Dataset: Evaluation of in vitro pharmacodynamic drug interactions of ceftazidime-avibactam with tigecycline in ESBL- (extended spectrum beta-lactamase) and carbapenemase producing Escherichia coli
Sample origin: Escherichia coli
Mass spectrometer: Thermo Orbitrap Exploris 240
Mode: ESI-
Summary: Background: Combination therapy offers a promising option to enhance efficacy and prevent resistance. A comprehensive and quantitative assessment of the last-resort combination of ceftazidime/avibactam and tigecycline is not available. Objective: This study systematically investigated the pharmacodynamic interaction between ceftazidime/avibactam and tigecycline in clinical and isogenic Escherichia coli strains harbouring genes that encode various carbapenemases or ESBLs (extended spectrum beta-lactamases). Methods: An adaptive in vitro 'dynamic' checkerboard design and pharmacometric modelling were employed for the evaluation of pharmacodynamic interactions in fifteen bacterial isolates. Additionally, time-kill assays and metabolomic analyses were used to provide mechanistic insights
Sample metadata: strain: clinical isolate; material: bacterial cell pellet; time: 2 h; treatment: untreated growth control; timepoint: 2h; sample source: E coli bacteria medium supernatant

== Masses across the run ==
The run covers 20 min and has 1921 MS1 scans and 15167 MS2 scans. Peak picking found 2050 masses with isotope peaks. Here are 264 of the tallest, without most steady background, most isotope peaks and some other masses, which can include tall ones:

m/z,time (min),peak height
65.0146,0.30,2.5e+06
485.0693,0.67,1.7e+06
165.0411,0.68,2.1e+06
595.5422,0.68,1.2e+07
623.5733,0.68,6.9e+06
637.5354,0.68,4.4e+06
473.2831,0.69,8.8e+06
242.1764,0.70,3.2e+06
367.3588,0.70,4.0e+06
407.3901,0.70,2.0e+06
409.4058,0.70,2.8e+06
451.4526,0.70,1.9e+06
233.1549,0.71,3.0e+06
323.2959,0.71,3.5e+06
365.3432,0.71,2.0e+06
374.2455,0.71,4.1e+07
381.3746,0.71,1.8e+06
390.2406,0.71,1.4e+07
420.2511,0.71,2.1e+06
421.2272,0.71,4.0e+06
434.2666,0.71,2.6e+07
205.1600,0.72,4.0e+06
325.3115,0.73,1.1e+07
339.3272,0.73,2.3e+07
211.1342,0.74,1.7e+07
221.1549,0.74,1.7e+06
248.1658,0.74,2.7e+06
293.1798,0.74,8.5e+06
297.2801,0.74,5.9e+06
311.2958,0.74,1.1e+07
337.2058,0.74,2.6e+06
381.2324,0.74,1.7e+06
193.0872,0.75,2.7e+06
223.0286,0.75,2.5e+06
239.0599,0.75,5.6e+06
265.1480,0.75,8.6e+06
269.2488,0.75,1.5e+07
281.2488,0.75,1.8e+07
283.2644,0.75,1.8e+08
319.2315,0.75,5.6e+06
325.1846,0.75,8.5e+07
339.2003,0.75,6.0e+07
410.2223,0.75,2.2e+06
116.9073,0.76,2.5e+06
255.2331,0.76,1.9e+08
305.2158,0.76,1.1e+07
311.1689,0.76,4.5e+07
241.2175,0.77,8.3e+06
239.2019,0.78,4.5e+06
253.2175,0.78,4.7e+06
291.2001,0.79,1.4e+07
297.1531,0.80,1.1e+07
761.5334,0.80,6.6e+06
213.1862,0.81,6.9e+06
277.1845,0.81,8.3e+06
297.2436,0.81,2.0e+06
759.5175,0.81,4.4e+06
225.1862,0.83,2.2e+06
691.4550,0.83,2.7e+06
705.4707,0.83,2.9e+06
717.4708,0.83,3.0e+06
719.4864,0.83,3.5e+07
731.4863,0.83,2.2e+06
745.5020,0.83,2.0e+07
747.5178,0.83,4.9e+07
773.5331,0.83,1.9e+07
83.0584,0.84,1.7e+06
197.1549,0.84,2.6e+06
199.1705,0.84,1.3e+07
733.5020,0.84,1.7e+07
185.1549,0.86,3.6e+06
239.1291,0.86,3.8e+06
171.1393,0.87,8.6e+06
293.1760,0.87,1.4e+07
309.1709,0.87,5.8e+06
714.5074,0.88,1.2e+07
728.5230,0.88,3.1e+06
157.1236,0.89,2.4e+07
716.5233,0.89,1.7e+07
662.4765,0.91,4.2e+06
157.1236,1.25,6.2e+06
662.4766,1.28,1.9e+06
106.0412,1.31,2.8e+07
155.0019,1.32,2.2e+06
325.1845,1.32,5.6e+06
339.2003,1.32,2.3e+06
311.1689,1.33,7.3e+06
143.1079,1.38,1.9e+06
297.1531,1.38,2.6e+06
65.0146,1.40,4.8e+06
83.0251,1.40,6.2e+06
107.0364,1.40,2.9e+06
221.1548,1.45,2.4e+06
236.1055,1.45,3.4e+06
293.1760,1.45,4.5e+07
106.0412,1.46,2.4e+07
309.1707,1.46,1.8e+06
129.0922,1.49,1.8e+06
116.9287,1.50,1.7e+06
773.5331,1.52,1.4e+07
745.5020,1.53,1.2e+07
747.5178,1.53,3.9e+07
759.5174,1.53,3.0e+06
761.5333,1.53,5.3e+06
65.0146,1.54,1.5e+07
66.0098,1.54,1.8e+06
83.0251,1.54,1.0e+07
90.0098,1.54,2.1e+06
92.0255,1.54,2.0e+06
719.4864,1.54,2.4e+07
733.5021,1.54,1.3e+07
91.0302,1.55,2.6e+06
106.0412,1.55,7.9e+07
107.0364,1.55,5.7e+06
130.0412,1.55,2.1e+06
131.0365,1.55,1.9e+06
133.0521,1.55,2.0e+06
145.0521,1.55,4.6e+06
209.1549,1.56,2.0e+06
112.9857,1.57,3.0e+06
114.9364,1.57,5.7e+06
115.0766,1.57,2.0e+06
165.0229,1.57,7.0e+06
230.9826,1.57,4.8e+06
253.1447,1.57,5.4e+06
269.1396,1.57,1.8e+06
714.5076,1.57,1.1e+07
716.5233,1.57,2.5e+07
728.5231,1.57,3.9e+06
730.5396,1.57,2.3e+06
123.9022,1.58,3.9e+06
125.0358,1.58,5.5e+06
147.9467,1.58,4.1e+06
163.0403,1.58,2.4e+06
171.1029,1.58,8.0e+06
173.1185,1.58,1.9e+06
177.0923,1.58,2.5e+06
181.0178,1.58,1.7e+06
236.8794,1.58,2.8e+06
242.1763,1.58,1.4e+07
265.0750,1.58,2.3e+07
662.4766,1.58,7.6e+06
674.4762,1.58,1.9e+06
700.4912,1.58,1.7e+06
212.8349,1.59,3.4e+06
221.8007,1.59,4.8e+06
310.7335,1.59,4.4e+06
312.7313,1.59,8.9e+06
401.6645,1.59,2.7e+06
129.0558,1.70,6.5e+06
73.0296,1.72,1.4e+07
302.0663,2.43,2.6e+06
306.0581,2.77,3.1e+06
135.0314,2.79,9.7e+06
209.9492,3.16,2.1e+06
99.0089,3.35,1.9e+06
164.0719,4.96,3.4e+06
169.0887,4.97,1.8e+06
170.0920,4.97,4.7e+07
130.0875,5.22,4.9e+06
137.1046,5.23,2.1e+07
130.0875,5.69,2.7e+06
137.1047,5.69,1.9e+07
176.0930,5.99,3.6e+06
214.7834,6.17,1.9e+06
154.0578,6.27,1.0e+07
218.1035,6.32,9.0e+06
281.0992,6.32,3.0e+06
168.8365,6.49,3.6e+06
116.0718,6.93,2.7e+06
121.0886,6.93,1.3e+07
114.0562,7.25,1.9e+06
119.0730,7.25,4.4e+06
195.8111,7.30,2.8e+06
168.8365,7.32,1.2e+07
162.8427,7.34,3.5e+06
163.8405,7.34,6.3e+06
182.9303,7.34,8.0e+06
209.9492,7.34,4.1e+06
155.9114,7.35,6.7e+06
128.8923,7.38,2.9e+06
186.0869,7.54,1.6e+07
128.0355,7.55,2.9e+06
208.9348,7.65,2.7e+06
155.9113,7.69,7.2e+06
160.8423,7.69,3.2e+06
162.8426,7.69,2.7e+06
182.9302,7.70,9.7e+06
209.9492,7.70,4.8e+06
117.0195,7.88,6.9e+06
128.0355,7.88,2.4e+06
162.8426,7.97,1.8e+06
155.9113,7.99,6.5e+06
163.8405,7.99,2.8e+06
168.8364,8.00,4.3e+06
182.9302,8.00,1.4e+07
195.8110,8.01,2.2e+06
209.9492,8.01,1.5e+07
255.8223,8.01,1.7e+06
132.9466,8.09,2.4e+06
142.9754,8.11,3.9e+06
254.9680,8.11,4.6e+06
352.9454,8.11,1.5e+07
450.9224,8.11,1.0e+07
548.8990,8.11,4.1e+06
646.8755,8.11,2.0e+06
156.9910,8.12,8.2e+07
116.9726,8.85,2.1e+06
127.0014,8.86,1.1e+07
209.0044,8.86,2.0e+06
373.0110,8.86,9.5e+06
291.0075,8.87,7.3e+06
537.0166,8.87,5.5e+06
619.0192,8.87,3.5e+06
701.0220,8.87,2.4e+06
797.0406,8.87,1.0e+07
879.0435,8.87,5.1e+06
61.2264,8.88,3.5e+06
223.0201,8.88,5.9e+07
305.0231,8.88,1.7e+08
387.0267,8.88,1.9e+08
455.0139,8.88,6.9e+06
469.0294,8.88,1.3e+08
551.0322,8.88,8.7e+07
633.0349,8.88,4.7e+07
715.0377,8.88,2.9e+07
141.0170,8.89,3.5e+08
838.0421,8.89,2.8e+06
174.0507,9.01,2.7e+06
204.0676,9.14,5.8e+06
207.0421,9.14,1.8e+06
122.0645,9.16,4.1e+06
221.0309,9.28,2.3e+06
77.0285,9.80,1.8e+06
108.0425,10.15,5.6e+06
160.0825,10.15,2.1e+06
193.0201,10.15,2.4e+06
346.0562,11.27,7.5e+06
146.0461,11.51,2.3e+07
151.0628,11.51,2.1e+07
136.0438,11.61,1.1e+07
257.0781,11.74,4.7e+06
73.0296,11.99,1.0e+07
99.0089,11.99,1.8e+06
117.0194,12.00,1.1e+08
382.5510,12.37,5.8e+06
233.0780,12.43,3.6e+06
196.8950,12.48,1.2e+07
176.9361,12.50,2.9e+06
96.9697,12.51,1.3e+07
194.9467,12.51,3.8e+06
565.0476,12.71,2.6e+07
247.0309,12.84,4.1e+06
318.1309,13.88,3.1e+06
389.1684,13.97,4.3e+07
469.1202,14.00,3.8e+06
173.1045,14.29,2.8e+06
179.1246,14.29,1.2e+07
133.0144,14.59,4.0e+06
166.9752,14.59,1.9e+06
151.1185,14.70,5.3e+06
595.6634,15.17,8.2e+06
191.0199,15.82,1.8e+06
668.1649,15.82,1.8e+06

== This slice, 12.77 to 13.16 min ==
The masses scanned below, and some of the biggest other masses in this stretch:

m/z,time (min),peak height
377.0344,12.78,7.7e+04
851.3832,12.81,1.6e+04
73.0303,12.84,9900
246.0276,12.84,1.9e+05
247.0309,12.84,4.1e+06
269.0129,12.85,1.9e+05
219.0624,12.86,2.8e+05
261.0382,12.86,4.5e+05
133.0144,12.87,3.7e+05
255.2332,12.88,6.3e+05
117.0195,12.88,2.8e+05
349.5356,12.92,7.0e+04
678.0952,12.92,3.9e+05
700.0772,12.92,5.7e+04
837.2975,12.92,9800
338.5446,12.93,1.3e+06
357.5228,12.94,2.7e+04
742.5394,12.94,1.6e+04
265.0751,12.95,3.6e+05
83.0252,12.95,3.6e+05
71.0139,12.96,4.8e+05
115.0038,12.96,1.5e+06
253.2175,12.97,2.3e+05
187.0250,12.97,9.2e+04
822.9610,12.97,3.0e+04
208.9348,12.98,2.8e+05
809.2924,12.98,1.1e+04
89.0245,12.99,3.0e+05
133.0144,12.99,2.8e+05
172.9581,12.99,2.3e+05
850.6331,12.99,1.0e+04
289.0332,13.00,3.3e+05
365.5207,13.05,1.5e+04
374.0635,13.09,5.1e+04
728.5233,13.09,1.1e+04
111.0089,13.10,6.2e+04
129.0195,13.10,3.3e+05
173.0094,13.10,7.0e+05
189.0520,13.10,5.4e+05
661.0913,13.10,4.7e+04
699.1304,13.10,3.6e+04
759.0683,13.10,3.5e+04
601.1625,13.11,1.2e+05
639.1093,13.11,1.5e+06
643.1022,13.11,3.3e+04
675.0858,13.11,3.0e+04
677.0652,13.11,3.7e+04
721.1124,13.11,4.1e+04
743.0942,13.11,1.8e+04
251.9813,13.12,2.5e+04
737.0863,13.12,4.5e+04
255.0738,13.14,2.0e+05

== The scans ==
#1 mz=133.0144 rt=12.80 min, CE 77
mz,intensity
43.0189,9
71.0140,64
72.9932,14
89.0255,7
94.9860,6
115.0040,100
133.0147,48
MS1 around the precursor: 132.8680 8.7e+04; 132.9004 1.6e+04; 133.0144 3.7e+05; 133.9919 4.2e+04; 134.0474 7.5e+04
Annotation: Neutral formula C4H6O5 ([M-H]-); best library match Malic acid, SMILES O=C(O)CC(O)C(=O)O.
Fragment ions: 43.0189 C2H3O- (loss of C2H2O4) | 71.0140 C3H3O2- (loss of CH2O3) | 72.9932 C2HO3- (loss of C2H4O2) | 115.0040 C4H3O4- (loss of H2O) | 133.0147 precursor

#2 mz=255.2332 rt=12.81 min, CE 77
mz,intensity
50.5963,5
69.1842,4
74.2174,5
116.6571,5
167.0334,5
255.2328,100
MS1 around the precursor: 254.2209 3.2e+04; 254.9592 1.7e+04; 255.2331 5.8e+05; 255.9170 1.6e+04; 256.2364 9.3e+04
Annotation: Ion formula probably C16H31O2-. This scan alone may not settle the call.

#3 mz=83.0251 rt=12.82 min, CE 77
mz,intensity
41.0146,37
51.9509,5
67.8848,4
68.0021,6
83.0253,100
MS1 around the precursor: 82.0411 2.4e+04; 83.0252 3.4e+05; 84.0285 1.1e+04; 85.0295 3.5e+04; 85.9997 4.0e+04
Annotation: Likely formula C3H4N2O ([M-H]-, ion C3H3N2O-). Estimated probability 0.98.
Structure candidates for C3H4N2O [M-H]-, most likely first: N-cyanoacetamide, CC(=O)NC#N: 0.11 | none of these: 0.89
Fragment ions: 68.0021 C2N2O-• | 83.0253 precursor

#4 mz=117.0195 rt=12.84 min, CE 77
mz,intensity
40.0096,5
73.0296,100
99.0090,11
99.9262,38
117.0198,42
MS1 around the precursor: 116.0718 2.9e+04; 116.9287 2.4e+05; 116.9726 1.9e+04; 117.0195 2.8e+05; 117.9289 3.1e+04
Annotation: The ion is C4H5O4-. Estimated probability 1.00.
Fragment ions: 73.0296 C3H5O2- (loss of CO2) | 99.0090 C4H3O3- (loss of H2O) | 117.0198 precursor

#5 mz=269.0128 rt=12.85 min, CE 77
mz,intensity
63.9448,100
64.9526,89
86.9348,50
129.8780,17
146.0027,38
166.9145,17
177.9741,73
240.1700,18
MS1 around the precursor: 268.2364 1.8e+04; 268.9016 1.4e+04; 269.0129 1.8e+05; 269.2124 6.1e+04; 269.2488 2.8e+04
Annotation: Likely inorganic or metal-containing ion. Estimated probability 0.80.

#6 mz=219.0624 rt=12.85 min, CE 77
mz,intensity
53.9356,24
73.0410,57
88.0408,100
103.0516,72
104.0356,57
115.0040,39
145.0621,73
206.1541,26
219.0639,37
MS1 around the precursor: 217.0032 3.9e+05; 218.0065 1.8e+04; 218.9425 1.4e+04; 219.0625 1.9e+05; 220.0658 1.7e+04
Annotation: Likely H-ser-asp-oh, NC(CO)C(=O)NC(CC(=O)O)C(=O)O or a close isomer (C7H12N2O6, [M-H]-). Estimated probability 0.74.
Fragment ions: 73.0410 C2H5N2O- (loss of C5H6O5) | 88.0408 C3H6NO2- (loss of C4H5NO4) | 103.0516 C3H7N2O2- (loss of C4H4O4) | 104.0356 C3H6NO3- (loss of C4H5NO3) | 115.0040 C4H3O4- (loss of C3H8N2O2) | 145.0621 C5H9N2O3- (loss of C2H2O3) | 219.0639 precursor

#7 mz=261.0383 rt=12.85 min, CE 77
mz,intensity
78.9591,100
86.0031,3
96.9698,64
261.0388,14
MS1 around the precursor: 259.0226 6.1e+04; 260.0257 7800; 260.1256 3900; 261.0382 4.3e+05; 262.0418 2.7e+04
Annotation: Likely Sorbitol-6-phosphate, O=P(O)(O)OCC(O)C(O)C(O)C(O)CO or a close isomer (C6H15O9P, [M-H]-). Estimated probability 0.83.
Structure candidates for C6H15O9P [M-H]-, most likely first: Sorbitol-6-phosphate, O=P(O)(O)OCC(O)C(O)C(O)C(O)CO: 0.48 | glucitol 3-phosphate, O=P(O)(O)OC(C(O)CO)C(O)C(O)CO: 0.05 | none of these: 0.47
Fragment ions: 78.9591 O3P- (loss of C6H14O6) | 96.9698 H2O4P- (loss of C6H12O5) | 261.0388 precursor

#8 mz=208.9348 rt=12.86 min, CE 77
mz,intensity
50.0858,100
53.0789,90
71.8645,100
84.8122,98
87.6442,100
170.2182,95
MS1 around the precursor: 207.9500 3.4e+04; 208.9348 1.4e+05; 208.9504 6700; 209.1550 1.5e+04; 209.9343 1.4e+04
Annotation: Ion formula probably C2H6ClO5S2-. This ion alone may not settle the call. Some main peaks are unassigned, so the spectrum may be mixed.

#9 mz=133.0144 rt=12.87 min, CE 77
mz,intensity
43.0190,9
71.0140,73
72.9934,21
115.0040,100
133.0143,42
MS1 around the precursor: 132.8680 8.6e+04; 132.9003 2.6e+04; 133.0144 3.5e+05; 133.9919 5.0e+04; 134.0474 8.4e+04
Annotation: The ion is C4H5O5-. Estimated probability 1.00.
Fragment ions: 43.0190 C2H3O- (loss of C2H2O4) | 71.0140 C3H3O2- (loss of CH2O3) | 72.9934 C2HO3- (loss of C2H4O2) | 115.0040 C4H3O4- (loss of H2O) | 133.0143 precursor

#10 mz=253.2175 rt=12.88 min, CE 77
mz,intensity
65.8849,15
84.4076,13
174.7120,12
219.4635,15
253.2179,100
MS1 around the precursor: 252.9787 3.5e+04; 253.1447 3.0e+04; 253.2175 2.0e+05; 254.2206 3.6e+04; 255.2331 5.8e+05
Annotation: The ion is C16H29O2-. This scan alone may not settle the call.

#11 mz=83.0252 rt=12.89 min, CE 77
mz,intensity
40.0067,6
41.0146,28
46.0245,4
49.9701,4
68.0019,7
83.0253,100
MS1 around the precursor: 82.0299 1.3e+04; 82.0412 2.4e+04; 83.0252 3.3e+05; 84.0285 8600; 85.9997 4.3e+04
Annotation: Likely formula C3H4N2O ([M-H]-, ion C3H3N2O-). Estimated probability 0.97.
Structure candidates for C3H4N2O [M-H]-, most likely first: N-cyanoacetamide, CC(=O)NC#N: 0.43 | none of these: 0.57
Fragment ions: 68.0019 C2N2O-• | 83.0253 precursor

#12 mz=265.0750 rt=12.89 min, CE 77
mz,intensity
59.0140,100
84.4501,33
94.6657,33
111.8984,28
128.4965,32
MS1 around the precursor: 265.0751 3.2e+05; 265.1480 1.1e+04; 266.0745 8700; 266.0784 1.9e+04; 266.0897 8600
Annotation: The ion is C10H17O6S-. This scan alone may not settle the call. Some main peaks are unassigned, so the spectrum may be mixed.

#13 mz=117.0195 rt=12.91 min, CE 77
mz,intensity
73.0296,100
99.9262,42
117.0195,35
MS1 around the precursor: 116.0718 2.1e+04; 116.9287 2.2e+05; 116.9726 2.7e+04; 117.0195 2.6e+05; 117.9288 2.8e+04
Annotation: The ion is C4H5O4-. Estimated probability 1.00.
Fragment ions: 73.0296 C3H5O2- (loss of CO2) | 117.0195 precursor

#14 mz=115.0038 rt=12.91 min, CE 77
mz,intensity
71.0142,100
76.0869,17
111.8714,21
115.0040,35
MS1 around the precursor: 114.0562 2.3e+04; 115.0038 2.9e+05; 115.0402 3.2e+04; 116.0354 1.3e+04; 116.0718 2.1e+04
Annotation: The ion is C4H3O4-. Possibly formed in the source. Estimated probability 1.00.
Fragment ions: 71.0142 C3H3O2- (loss of CO2) | 115.0040 precursor

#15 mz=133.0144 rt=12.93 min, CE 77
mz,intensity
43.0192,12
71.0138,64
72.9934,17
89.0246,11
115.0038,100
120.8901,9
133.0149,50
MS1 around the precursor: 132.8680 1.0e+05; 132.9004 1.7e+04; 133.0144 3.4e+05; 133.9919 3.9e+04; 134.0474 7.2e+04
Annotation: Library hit: Malic acid; C4H6O5; [M-H]-; O=C(O)CC(O)C(=O)O. No standard was run, so an isomer is possible.
Fragment ions: 43.0192 C2H3O- (loss of C2H2O4) | 71.0138 C3H3O2- (loss of CH2O3) | 72.9934 C2HO3- (loss of C2H4O2) | 89.0246 C3H5O3- (loss of CO2) | 115.0038 C4H3O4- (loss of H2O) | 133.0149 precursor

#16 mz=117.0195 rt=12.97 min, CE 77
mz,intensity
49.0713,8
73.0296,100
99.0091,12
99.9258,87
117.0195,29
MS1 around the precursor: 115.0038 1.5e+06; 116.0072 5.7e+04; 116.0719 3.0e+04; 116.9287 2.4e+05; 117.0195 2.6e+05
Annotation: The ion is C4H5O4-. Estimated probability 1.00.
Fragment ions: 73.0296 C3H5O2- (loss of CO2) | 99.0091 C4H3O3- (loss of H2O) | 117.0195 precursor

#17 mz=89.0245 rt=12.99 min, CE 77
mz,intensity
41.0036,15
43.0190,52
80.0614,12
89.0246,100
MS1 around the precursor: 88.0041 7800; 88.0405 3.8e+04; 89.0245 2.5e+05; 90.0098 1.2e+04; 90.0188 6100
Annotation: The ion is C3H5O3-. Estimated probability 1.00.
Fragment ions: 41.0036 C2HO- (loss of CH4O2) | 43.0190 C2H3O- (loss of CH2O2) | 89.0246 precursor

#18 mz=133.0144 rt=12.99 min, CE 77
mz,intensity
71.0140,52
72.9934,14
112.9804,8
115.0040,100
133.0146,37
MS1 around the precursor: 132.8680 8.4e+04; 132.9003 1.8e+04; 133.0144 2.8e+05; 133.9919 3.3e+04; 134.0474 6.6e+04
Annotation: The ion is C4H5O5-. Estimated probability 1.00.
Fragment ions: 71.0140 C3H3O2- (loss of CH2O3) | 72.9934 C2HO3- (loss of C2H4O2) | 115.0040 C4H3O4- (loss of H2O) | 133.0146 precursor

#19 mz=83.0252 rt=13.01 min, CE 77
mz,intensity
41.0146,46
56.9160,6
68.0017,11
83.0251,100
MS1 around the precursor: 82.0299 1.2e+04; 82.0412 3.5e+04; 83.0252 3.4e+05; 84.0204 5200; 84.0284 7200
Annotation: Likely formula C3H4N2O ([M-H]-, ion C3H3N2O-). Estimated probability 0.98.
Structure candidates for C3H4N2O [M-H]-, most likely first: N-cyanoacetamide, CC(=O)NC#N: 0.29 | none of these: 0.71
Fragment ions: 68.0017 C2N2O-• | 83.0251 precursor

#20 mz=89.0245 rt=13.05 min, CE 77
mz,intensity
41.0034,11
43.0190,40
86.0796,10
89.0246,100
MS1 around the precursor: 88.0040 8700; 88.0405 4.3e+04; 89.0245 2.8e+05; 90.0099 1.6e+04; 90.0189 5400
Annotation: The ion is C3H5O3-. Estimated probability 1.00.
Fragment ions: 41.0034 C2HO- (loss of CH4O2) | 43.0190 C2H3O- (loss of CH2O2) | 89.0246 precursor

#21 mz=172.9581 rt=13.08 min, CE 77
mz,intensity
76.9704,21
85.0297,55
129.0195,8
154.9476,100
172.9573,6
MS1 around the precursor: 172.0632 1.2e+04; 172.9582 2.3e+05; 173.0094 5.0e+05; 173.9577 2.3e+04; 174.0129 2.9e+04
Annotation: Likely inorganic or metal-containing ion. Estimated probability 0.80. The spectrum may be mixed.

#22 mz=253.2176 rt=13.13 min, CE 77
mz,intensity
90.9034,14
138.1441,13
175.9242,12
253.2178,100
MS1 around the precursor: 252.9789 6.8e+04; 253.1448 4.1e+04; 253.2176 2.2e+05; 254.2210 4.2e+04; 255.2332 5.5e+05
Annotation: The ion is C16H29O2-.

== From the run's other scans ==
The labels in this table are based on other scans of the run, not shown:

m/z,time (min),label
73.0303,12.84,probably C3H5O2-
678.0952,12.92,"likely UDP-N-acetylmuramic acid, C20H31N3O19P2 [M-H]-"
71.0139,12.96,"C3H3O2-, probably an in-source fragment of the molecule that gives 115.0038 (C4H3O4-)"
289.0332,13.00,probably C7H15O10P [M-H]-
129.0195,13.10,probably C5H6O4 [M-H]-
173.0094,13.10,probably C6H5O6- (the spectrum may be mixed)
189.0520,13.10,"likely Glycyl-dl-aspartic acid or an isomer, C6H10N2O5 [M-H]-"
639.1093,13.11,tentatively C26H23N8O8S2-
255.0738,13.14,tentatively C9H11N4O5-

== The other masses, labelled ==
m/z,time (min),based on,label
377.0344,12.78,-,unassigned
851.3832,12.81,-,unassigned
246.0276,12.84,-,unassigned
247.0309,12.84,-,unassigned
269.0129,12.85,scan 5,probably an inorganic or metal-containing ion
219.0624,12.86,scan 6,"likely H-ser-asp-oh or an isomer, C7H12N2O6 [M-H]-"
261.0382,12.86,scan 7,"likely Sorbitol-6-phosphate or an isomer, C6H15O9P [M-H]-"
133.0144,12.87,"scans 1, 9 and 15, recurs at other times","putatively Malic acid, C4H6O5 [M-H]- (perhaps background, or a peak's tail)"
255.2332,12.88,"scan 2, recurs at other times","tentatively C16H31O2- (perhaps background, or a peak's tail)"
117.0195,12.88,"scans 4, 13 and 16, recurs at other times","C4H5O4- (perhaps background, or a peak's tail)"
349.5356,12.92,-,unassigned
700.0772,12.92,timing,probably [M+Na-2H]- of the molecule that gives 678.0952 (likely UDP-N-acetylmuramic acid)
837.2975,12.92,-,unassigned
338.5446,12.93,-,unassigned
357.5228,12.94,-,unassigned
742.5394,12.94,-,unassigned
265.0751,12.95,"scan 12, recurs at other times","probably C10H17O6S- (the spectrum may be mixed) (perhaps background, or a peak's tail)"
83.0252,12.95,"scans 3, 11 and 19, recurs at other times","probably C3H4N2O [M-H]- (perhaps background, or a peak's tail)"
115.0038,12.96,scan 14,C4H3O4-
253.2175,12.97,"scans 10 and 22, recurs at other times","probably C16H29O2- (perhaps background, or a peak's tail)"
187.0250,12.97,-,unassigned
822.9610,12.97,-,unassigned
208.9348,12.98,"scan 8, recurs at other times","tentatively C2H6ClO5S2- (the spectrum may be mixed) (perhaps background, or a peak's tail)"
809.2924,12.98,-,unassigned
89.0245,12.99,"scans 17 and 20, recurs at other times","C3H5O3- (perhaps background, or a peak's tail)"
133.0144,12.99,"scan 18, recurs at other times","C4H5O5- (perhaps background, or a peak's tail)"
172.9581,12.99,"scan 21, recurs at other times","probably an inorganic or metal-containing ion (perhaps background, or a peak's tail)"
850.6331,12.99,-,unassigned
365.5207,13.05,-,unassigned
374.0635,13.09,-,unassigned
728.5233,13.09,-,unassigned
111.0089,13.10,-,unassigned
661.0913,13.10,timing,probably [M+Na-2H]- of the molecule that gives 639.1093 (tentatively C26H24N8O8S2)
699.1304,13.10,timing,probably [M+CH3COO]- of the molecule that gives 639.1093 (tentatively C26H24N8O8S2)
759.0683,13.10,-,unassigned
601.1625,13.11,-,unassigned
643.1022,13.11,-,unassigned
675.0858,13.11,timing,probably [M+Cl]- of the molecule that gives 639.1093 (tentatively C26H24N8O8S2)
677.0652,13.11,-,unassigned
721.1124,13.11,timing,probably [M-H+CH3COONa]- of the molecule that gives 639.1093 (tentatively C26H24N8O8S2)
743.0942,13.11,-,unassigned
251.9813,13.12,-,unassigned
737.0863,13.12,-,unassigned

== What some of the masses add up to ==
- At 12.92 min, 2 masses probably come from one molecule, likely UDP-N-acetylmuramic acid (C20H31N3O19P2): 678.0952 [M-H]- and 700.0772 [M+Na-2H]-.
- At 13.11 min, 5 masses probably come from one molecule, C26H24N8O8S2: 639.1093 [M-H]-, 699.1304 [M+CH3COO]-, 675.0858 [M+Cl]-, 661.0913 [M+Na-2H]- and 721.1124 [M-H+CH3COONa]-.